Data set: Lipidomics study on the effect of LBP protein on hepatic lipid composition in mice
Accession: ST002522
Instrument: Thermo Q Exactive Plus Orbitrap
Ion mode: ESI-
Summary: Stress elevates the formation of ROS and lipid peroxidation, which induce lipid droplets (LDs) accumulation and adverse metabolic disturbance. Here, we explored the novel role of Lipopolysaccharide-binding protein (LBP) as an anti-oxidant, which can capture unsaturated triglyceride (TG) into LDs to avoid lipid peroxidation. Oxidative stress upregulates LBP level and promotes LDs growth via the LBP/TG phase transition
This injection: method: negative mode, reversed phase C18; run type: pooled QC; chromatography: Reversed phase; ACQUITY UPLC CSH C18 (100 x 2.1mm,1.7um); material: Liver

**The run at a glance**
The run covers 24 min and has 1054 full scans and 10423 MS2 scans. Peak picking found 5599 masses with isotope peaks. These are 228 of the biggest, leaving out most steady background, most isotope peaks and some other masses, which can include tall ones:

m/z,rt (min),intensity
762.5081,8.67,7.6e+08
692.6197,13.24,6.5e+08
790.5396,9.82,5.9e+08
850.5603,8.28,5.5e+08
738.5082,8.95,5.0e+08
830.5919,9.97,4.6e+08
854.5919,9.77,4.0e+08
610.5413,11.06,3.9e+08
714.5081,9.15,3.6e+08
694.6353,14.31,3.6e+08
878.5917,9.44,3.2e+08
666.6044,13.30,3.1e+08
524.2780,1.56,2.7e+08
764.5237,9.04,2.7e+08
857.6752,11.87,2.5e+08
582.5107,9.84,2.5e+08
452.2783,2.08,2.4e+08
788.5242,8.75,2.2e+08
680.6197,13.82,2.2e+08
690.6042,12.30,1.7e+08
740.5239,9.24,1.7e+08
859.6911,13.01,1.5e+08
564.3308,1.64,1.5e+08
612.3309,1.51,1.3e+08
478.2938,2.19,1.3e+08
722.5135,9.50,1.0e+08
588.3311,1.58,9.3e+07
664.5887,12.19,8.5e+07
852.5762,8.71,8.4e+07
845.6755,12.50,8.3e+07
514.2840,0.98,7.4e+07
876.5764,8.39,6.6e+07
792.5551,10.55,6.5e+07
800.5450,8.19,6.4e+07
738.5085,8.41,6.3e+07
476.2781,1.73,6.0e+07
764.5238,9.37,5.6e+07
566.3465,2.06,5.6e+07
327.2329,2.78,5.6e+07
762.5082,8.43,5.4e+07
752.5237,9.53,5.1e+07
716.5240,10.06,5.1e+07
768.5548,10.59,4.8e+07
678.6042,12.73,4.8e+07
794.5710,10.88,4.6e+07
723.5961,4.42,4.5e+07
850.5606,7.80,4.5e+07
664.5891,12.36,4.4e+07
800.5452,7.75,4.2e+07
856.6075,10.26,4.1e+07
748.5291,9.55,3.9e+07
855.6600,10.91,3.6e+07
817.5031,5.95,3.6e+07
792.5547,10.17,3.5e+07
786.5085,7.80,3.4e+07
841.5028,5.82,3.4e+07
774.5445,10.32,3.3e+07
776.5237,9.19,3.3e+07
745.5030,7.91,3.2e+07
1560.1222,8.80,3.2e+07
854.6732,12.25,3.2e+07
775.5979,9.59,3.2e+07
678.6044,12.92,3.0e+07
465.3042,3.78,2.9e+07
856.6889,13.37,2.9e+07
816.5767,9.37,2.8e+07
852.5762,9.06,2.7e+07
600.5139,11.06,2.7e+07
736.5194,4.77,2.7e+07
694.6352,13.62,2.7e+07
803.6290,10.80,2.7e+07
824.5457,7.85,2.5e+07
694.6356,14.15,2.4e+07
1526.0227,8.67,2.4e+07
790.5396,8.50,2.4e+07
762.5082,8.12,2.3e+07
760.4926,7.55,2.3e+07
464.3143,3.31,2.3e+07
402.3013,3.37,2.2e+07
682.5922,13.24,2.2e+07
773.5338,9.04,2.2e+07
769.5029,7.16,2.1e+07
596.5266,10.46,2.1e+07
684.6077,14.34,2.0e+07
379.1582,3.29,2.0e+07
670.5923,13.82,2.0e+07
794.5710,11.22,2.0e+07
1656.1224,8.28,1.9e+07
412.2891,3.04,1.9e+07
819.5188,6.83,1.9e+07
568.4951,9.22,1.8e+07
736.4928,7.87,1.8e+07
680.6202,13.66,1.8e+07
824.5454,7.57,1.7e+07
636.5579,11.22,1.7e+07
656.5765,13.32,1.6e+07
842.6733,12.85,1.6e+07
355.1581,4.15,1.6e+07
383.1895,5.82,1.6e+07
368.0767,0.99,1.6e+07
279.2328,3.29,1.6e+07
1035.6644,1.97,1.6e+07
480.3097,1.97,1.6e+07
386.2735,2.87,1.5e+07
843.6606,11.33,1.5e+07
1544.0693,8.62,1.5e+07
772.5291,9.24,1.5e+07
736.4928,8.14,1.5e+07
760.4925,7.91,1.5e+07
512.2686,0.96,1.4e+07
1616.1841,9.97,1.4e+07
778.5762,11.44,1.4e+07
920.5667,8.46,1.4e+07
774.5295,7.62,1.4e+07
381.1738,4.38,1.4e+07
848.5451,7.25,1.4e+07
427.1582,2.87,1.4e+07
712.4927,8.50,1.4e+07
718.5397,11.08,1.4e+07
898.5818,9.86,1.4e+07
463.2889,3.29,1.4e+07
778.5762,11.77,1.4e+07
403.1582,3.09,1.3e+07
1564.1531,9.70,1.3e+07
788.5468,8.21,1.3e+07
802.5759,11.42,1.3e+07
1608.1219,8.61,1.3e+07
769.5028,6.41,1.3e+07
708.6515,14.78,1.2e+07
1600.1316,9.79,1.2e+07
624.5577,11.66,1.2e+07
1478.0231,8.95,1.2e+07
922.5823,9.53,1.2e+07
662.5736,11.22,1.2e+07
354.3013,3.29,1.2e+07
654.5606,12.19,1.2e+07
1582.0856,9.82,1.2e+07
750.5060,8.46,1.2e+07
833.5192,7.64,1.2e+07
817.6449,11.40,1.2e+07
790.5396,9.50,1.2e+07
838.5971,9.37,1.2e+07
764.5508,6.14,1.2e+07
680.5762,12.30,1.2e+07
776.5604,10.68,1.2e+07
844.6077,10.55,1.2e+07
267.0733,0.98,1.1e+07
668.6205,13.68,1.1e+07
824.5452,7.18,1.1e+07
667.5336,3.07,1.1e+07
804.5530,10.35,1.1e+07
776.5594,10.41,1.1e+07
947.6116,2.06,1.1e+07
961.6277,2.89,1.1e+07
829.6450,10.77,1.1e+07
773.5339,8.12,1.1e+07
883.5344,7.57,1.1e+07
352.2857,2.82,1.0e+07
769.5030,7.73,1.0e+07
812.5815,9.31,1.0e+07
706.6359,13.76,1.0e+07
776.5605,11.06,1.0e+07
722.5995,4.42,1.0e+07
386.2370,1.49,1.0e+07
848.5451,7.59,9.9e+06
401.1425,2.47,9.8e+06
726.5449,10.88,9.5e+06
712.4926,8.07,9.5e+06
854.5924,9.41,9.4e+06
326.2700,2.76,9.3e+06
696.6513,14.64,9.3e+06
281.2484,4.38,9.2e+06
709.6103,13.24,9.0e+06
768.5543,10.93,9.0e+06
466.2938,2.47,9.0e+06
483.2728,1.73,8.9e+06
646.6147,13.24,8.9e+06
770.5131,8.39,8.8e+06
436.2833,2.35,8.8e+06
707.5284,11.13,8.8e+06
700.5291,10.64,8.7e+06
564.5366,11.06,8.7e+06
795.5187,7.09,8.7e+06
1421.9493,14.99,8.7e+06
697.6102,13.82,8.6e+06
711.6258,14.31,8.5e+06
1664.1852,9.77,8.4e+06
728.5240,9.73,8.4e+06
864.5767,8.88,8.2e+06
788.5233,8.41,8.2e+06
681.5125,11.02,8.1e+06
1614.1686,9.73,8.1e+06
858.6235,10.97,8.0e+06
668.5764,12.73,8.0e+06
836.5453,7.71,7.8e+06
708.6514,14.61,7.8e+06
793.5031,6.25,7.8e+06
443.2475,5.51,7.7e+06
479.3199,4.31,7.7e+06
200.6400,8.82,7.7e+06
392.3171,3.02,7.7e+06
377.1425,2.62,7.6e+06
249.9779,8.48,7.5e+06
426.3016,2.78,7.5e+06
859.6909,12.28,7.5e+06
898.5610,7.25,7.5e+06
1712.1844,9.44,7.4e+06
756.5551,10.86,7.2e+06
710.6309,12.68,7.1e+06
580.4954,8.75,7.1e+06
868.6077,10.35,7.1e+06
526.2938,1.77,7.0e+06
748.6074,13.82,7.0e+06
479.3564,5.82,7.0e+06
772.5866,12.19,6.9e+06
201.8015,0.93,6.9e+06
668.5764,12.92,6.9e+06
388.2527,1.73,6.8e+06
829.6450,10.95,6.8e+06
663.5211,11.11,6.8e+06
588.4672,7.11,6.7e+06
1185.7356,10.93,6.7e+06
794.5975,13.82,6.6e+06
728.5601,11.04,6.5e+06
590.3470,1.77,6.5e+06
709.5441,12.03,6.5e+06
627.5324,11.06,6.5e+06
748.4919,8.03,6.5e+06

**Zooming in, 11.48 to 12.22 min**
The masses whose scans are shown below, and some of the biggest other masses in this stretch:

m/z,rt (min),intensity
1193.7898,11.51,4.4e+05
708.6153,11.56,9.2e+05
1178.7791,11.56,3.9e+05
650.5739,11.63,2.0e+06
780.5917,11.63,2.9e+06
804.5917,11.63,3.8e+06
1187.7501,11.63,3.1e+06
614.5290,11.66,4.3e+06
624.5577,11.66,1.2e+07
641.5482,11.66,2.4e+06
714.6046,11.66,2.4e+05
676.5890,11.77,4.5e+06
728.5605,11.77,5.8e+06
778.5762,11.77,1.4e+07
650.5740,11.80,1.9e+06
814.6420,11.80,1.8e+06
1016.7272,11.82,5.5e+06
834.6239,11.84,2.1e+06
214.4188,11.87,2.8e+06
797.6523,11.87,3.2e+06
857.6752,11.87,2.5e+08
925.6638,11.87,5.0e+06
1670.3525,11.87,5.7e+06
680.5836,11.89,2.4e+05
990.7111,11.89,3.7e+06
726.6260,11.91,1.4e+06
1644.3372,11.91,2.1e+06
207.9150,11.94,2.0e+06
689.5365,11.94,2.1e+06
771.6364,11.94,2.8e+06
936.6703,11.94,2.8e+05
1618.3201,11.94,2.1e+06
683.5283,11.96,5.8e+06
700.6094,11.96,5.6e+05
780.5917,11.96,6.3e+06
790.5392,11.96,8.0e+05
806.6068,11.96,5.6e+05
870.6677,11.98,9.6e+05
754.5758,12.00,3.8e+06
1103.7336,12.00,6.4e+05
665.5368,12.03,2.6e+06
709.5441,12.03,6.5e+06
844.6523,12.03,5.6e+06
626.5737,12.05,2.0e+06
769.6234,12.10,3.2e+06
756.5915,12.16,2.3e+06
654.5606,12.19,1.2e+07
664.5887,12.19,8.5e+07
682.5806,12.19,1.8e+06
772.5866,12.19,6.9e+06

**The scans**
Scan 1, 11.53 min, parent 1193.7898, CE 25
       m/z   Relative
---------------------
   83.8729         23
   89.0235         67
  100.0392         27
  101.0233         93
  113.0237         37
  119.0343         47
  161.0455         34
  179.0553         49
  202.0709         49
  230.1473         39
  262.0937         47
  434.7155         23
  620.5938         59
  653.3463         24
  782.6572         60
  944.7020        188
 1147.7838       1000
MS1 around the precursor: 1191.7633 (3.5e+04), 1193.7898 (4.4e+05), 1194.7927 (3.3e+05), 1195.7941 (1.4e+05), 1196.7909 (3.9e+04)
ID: Ion formula C61H113N2O20-; adduct and structure open. Confidence 0.97. Likely class: Sphingolipids.
Annotated peaks:
- 89.0235 C3H5O3-
- 119.0343 C4H7O4-
- 179.0553 C6H11O6-
- 202.0709 C8H12NO5-
- 262.0937 C10H16NO7-
- 944.7020 C52H98NO13-
- 1147.7838 C60H111N2O18- (loss of CH2O2)

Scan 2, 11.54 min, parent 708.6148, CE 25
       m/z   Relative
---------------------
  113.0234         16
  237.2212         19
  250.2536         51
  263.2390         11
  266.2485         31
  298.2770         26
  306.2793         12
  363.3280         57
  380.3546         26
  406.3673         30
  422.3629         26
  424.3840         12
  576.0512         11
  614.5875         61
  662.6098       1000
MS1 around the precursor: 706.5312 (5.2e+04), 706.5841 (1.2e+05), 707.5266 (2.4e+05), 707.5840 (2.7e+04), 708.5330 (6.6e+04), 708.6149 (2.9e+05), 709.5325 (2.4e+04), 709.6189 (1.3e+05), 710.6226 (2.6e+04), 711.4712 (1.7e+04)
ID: Ion formula C43H82NO6-; adduct and structure open. Confidence 0.99.
Annotated peaks:
- 250.2536 C17H32N-
- 614.5875 C41H76NO2- (loss of C2H6O4)
- 662.6098 C42H80NO4- (loss of CH2O2)

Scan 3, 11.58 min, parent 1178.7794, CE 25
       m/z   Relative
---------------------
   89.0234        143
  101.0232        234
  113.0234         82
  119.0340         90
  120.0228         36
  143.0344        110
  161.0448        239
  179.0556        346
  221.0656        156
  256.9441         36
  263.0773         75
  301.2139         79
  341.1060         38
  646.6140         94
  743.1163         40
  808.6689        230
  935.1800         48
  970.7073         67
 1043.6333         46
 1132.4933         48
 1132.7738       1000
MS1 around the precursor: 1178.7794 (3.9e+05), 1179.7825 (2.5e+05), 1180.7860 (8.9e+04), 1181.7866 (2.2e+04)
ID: Ion formula C61H112NO20-; adduct and structure open. Confidence 0.98.
Annotated peaks:
- 89.0234 C3H5O3-
- 113.0234 C5H5O3-
- 119.0340 C4H7O4-
- 143.0344 C6H7O4-
- 161.0448 C6H9O5-
- 179.0556 C6H11O6-
- 221.0656 C8H13O7-
- 263.0773 C10H15O8-
- 808.6689 C48H90NO8-
- 1132.7738 C60H110NO18- (loss of CH2O2)

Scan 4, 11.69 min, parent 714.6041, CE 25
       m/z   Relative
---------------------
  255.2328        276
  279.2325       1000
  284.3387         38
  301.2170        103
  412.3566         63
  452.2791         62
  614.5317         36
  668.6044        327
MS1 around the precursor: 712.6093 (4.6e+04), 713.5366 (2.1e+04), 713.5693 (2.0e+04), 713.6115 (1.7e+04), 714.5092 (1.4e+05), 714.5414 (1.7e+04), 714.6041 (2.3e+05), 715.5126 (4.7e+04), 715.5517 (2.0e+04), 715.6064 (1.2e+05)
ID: A weak lead: Cer 44:5;O2, C44H79NO3, [M+HCOO]-. Confidence 0.64.
Annotated peaks:
- 255.2328 C16H31O2-
- 279.2325 C18H31O2-
- 301.2170 C20H29O2-

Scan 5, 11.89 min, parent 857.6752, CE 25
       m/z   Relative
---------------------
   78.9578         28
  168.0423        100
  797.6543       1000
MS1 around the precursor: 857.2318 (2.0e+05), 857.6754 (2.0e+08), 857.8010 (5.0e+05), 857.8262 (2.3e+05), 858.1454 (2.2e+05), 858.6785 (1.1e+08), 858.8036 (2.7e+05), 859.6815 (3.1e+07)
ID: Lipid SM 42:2;O2 (C47H93N2O6P, [M+HCOO]-); chains and positions are not fixed. Confidence 1.00.
Annotated peaks:
- 168.0423 C4H11NO4P-
- 797.6543 C46H90N2O6P- (loss of C2H4O2)

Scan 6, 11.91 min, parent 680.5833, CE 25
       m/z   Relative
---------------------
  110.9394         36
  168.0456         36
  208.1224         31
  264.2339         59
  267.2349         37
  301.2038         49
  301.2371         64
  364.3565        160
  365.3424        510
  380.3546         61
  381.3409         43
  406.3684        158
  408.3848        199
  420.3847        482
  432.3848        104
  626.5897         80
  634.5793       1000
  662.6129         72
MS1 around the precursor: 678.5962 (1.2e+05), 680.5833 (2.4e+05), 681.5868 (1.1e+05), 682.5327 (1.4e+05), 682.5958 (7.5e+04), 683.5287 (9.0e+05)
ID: Ion formula C41H78NO6-; adduct and structure open. Confidence 0.99. Likely class: Sphingolipids.
Annotated peaks:
- 264.2339 C17H30NO-
- 365.3424 C24H45O2-
- 406.3684 C26H48NO2-
- 408.3848 C26H50NO2-
- 420.3847 C27H50NO2-
- 432.3848 C28H50NO2-
- 634.5793 C40H76NO4- (loss of CH2O2)

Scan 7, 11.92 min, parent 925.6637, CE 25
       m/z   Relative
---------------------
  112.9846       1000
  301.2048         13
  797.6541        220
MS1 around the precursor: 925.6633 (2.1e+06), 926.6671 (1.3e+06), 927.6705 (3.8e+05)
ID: Appears at about the same time as scan 5, and together they fit one molecule, C47H93N2O6P, as [M+HCOO]- there and [M+HCOO+HCOONa]- here. So this ion is probably C49H95N2NaO10P-.
Annotated peaks:
- 112.9846 C2H2NaO4-
- 797.6541 C46H90N2O6P-

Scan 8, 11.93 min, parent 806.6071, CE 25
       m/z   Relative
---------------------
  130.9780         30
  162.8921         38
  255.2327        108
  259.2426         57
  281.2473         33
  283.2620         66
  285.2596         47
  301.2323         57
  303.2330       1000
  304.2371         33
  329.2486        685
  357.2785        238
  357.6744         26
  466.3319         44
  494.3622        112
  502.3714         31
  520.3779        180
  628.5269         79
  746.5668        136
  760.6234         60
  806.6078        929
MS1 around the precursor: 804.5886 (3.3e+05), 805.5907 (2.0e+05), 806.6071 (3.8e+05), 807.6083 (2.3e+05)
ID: Likely formula C47H86NO7P ([M-H]-, ion C47H85NO7P-). Confidence 0.94. Likely class: Glycerophospholipids.
Annotated peaks:
- 255.2327 C16H31O2-
- 259.2426 C19H31-
- 303.2330 C20H31O2-
- 329.2486 C22H33O2-
- 494.3622 C25H53NO6P-
- 520.3779 C27H55NO6P-
- 806.6078 C47H85NO7P- (precursor)

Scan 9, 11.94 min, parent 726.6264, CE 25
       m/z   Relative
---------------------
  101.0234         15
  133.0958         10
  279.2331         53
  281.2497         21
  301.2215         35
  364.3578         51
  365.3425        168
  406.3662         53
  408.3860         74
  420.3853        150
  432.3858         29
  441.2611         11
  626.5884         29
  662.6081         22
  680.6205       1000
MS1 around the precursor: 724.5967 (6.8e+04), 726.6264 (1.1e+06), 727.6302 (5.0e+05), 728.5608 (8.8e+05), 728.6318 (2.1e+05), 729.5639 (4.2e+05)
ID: Ion formula C43H84NO7-; adduct and structure open. Confidence 1.00.
Annotated peaks:
- 279.2331 C18H31O2-
- 364.3578 C24H46NO-
- 365.3425 C24H45O2-
- 420.3853 C27H50NO2-
- 680.6205 C42H82NO5- (loss of CH2O2)

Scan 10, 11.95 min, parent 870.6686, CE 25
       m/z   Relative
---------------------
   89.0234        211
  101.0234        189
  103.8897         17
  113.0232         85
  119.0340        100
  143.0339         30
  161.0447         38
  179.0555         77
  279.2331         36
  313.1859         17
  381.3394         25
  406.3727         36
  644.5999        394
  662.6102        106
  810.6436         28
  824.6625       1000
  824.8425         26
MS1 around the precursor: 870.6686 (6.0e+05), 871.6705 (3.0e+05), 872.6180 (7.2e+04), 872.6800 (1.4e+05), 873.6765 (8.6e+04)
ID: Ion formula C49H92NO11-; adduct and structure open. Confidence 1.00.
Annotated peaks:
- 89.0234 C3H5O3-
- 101.0234 C4H5O3-
- 119.0340 C4H7O4-
- 179.0555 C6H11O6-
- 644.5999 C42H78NO3-
- 662.6102 C42H80NO4-
- 824.6625 C48H90NO9- (loss of CH2O2)

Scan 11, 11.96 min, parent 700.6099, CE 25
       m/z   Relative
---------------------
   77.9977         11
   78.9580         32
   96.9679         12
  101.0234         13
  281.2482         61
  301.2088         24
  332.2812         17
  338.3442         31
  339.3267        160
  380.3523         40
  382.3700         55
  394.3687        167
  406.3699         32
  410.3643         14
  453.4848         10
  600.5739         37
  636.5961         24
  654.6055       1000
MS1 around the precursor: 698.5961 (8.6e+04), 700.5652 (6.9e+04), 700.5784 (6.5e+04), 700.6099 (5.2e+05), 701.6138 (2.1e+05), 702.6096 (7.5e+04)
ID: Ion formula C41H82NO7-; adduct and structure open. Confidence 1.00. Likely class: Sphingolipids.
Annotated peaks:
- 281.2482 C18H33O2-
- 339.3267 C22H43O2-
- 380.3523 C24H46NO2-
- 394.3687 C25H48NO2-
- 654.6055 C40H80NO5- (loss of CH2O2)

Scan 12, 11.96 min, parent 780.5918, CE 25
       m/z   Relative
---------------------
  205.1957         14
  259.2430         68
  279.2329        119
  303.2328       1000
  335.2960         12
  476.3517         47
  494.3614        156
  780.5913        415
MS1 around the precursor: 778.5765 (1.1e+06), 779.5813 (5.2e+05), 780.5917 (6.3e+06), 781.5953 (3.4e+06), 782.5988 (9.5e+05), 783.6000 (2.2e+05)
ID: Likely formula C45H84NO7P ([M-H]-, ion C45H83NO7P-). Confidence 0.99. Likely class: Glycerophospholipids.
Annotated peaks:
- 259.2430 C19H31-
- 279.2329 C18H31O2-
- 303.2328 C20H31O2-
- 476.3517 C25H51NO5P-
- 494.3614 C25H53NO6P-
- 780.5913 C45H83NO7P- (precursor)

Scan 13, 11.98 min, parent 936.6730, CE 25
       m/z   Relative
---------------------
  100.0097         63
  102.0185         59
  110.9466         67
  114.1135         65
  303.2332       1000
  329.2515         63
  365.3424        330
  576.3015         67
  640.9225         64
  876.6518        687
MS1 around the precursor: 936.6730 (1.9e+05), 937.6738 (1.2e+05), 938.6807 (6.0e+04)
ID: PC 20:4_24:1, C52H94NO8P, [M+HCOO]-; phosphatidylcholine by its class-specific fragments.
Annotated peaks:
- 303.2332 C20H31O2-
- 365.3424 C24H45O2-

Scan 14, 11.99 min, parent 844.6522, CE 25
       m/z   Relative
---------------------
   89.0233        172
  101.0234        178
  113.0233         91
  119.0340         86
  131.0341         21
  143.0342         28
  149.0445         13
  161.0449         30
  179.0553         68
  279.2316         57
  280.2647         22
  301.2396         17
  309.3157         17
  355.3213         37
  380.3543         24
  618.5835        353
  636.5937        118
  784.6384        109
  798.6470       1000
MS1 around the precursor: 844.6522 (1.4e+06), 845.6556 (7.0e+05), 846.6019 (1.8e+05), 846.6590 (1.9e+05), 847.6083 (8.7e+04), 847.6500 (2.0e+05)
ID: Ion formula C47H90NO11-; adduct and structure open. Confidence 0.99.
Annotated peaks:
- 101.0234 C4H5O3-
- 119.0340 C4H7O4-
- 179.0553 C6H11O6-
- 618.5835 C40H76NO3-
- 636.5937 C40H78NO4-
- 798.6470 C46H88NO9- (loss of CH2O2)

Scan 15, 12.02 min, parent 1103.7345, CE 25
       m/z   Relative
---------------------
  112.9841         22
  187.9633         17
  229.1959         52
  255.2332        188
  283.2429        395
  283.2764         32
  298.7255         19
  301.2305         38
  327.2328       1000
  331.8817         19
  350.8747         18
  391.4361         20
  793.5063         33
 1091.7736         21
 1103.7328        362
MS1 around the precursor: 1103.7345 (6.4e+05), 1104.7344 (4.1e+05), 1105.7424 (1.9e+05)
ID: Likely formula C66H105O11P ([M-H]-, ion C66H104O11P-). Confidence 0.96.
Annotated peaks:
- 229.1959 C17H25-
- 255.2332 C16H31O2-
- 283.2429 C21H31-
- 327.2328 C22H31O2-
- 1103.7328 C66H104O11P- (precursor)
Structure candidates for C66H105O11P [M-H]-, most likely first:
- CCC=CCC=CCC=CCC=CCC=CCC=CCCC(=O)OCC(COP(=O)(O)OCC(CO)OC(=O)CCCCCCCCCCCCCCC)OC(=O)CCC=CCC=CCC=CCC=CCC=CCC=CCC 0.42
- CCC=CCC=CCC=CCC=CCC=CCC=CCCC(=O)OC(CO)COP(=O)(O)OCC(COC(=O)CCCCCCCCCCCCCCC)OC(=O)CCC=CCC=CCC=CCC=CCC=CCC=CCC 0.19
- CCC=CCC=CCC=CCC=CCC=CCC=CCCC(=O)OCC(COP(=O)(O)OCC(CO)OC(=O)CCCCCCCC=CCC=CCC=CCC)OC(=O)CCCCCCCCCC=CCC=CCC=CCC 0.10
- CCC=CCC=CCC=CCC=CCC=CCC=CCCC(=O)OC(COC(=O)CCCC=CCC=CCC=CCC=CCC=CCC)COP(=O)(O)OCC(CO)OC(=O)CCCCCCCC=CCCCCCCCC 0.04
- CCC=CCC=CCC=CCC=CCC=CCC=CCCC(=O)OC(COC(=O)CCCCCCCC=CCCCCCCCC)COP(=O)(O)OCC(CO)OC(=O)CCCC=CCC=CCC=CCC=CCC=CCC 0.03
- not listed 0.22

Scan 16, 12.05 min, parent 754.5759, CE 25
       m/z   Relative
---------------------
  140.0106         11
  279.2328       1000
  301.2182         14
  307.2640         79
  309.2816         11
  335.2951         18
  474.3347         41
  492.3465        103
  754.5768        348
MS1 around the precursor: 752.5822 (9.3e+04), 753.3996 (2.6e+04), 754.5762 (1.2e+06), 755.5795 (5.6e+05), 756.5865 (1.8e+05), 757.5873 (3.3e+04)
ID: Lipid PE O-38:3 (C43H82NO7P, [M-H]-); chains and positions are not fixed. Confidence 0.91.
Annotated peaks:
- 279.2328 C18H31O2-
- 307.2640 C20H35O2-
- 474.3347 C25H49NO5P-
- 492.3465 C25H51NO6P-
- 754.5768 C43H81NO7P- (precursor)

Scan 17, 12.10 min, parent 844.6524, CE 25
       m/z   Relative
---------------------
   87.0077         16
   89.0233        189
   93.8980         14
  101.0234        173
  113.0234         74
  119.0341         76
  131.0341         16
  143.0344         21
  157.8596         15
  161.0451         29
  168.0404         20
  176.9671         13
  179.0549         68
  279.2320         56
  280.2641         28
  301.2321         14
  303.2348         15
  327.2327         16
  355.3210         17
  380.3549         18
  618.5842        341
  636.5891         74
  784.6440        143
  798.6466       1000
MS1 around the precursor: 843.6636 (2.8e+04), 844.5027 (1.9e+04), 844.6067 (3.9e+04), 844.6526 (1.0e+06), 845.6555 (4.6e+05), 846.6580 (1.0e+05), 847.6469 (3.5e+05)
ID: Ion formula C47H90NO11-; adduct and structure open. Confidence 0.99.
Annotated peaks:
- 101.0234 C4H5O3-
- 113.0234 C5H5O3-
- 119.0341 C4H7O4-
- 279.2320 C18H31O2-
- 618.5842 C40H76NO3-
- 798.6466 C46H88NO9- (loss of CH2O2)

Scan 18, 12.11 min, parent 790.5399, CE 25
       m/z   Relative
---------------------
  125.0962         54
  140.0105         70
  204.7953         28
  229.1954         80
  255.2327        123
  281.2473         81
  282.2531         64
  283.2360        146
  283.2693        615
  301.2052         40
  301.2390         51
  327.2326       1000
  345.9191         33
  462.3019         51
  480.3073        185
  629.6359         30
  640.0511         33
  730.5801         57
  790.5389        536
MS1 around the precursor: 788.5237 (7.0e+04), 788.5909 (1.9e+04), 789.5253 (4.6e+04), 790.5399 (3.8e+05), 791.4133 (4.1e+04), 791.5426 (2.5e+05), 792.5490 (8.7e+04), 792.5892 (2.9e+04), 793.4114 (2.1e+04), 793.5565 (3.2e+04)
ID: Likely formula C45H78NO8P ([M-H]-, ion C45H77NO8P-). Confidence 0.97.
Annotated peaks:
- 125.0962 C8H13O-
- 229.1954 C17H25-
- 255.2327 C16H31O2-
- 301.2390 C17H33O4-
- 327.2326 C22H31O2-
- 790.5389 C45H77NO8P- (precursor)

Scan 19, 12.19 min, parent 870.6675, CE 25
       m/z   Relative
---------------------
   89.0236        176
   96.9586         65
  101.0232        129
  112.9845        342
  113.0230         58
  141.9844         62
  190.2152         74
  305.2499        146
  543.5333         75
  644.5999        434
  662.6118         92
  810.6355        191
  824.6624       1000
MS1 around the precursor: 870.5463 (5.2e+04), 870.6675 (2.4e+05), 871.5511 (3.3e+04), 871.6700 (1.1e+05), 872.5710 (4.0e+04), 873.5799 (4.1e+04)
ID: Ion formula C49H92NO11-; adduct and structure open. Confidence 1.00.
Annotated peaks:
- 89.0236 C3H5O3-
- 644.5999 C42H78NO3-
- 824.6624 C48H90NO9- (loss of CH2O2)

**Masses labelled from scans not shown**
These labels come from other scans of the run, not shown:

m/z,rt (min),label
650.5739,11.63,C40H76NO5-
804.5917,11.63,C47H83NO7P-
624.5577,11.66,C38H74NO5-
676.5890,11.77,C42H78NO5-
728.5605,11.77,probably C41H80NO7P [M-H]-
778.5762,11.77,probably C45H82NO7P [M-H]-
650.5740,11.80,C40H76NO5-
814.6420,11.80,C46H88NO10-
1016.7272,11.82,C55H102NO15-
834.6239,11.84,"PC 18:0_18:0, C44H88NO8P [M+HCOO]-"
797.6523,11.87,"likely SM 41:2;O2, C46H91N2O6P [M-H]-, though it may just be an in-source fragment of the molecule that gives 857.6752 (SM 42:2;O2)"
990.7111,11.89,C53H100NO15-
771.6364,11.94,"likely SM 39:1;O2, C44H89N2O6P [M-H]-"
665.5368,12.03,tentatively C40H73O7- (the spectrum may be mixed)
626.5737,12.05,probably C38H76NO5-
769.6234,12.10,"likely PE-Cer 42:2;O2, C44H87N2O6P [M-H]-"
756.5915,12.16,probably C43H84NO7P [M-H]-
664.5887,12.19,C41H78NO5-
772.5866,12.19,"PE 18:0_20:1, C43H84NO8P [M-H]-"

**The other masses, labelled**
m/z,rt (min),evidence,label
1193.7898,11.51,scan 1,C61H113N2O20-
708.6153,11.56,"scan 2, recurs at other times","C43H82NO6- (perhaps background, or a peak's tail)"
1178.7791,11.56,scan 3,C61H112NO20-
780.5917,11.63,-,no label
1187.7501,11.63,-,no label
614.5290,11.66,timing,probably [M+Cl]- of the molecule that gives 624.5577 (C37H73NO3)
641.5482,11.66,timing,probably [M+NO3]- of the molecule that gives 624.5577 (C37H73NO3)
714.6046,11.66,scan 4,"tentatively Cer 44:5;O2, C44H79NO3 [M+HCOO]-"
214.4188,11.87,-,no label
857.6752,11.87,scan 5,"SM 42:2;O2, C47H93N2O6P [M+HCOO]-"
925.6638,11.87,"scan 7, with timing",probably [M+HCOO+HCOONa]- of the molecule that gives 857.6752 (SM 42:2;O2)
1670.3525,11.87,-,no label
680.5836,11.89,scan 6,C41H78NO6-
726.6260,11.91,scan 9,C43H84NO7-
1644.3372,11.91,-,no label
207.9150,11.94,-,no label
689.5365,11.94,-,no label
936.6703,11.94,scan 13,"PC 20:4_24:1, C52H94NO8P [M+HCOO]-"
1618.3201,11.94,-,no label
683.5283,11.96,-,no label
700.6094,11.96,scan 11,C41H82NO7-
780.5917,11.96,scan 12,probably C45H84NO7P [M-H]-
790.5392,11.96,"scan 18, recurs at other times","probably C45H78NO8P [M-H]- (perhaps background, or a peak's tail)"
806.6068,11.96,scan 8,probably C47H86NO7P [M-H]-
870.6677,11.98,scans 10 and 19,C49H92NO11-
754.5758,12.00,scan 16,"PE O-38:3, C43H82NO7P [M-H]-"
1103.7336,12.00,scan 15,probably C66H105O11P [M-H]-
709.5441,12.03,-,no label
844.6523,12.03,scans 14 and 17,C47H90NO11-
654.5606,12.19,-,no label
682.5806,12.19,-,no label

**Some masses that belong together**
- At 11.66 min, 3 masses probably come from one molecule, C37H73NO3: 624.5577 [M+HCOO]-, 614.5290 [M+Cl]- and 641.5482 [M+NO3]-.
- At 11.87 min, 2 masses probably come from one molecule, SM 42:2;O2 (C47H93N2O6P): 857.6752 [M+HCOO]- and 925.6638 [M+HCOO+HCOONa]-.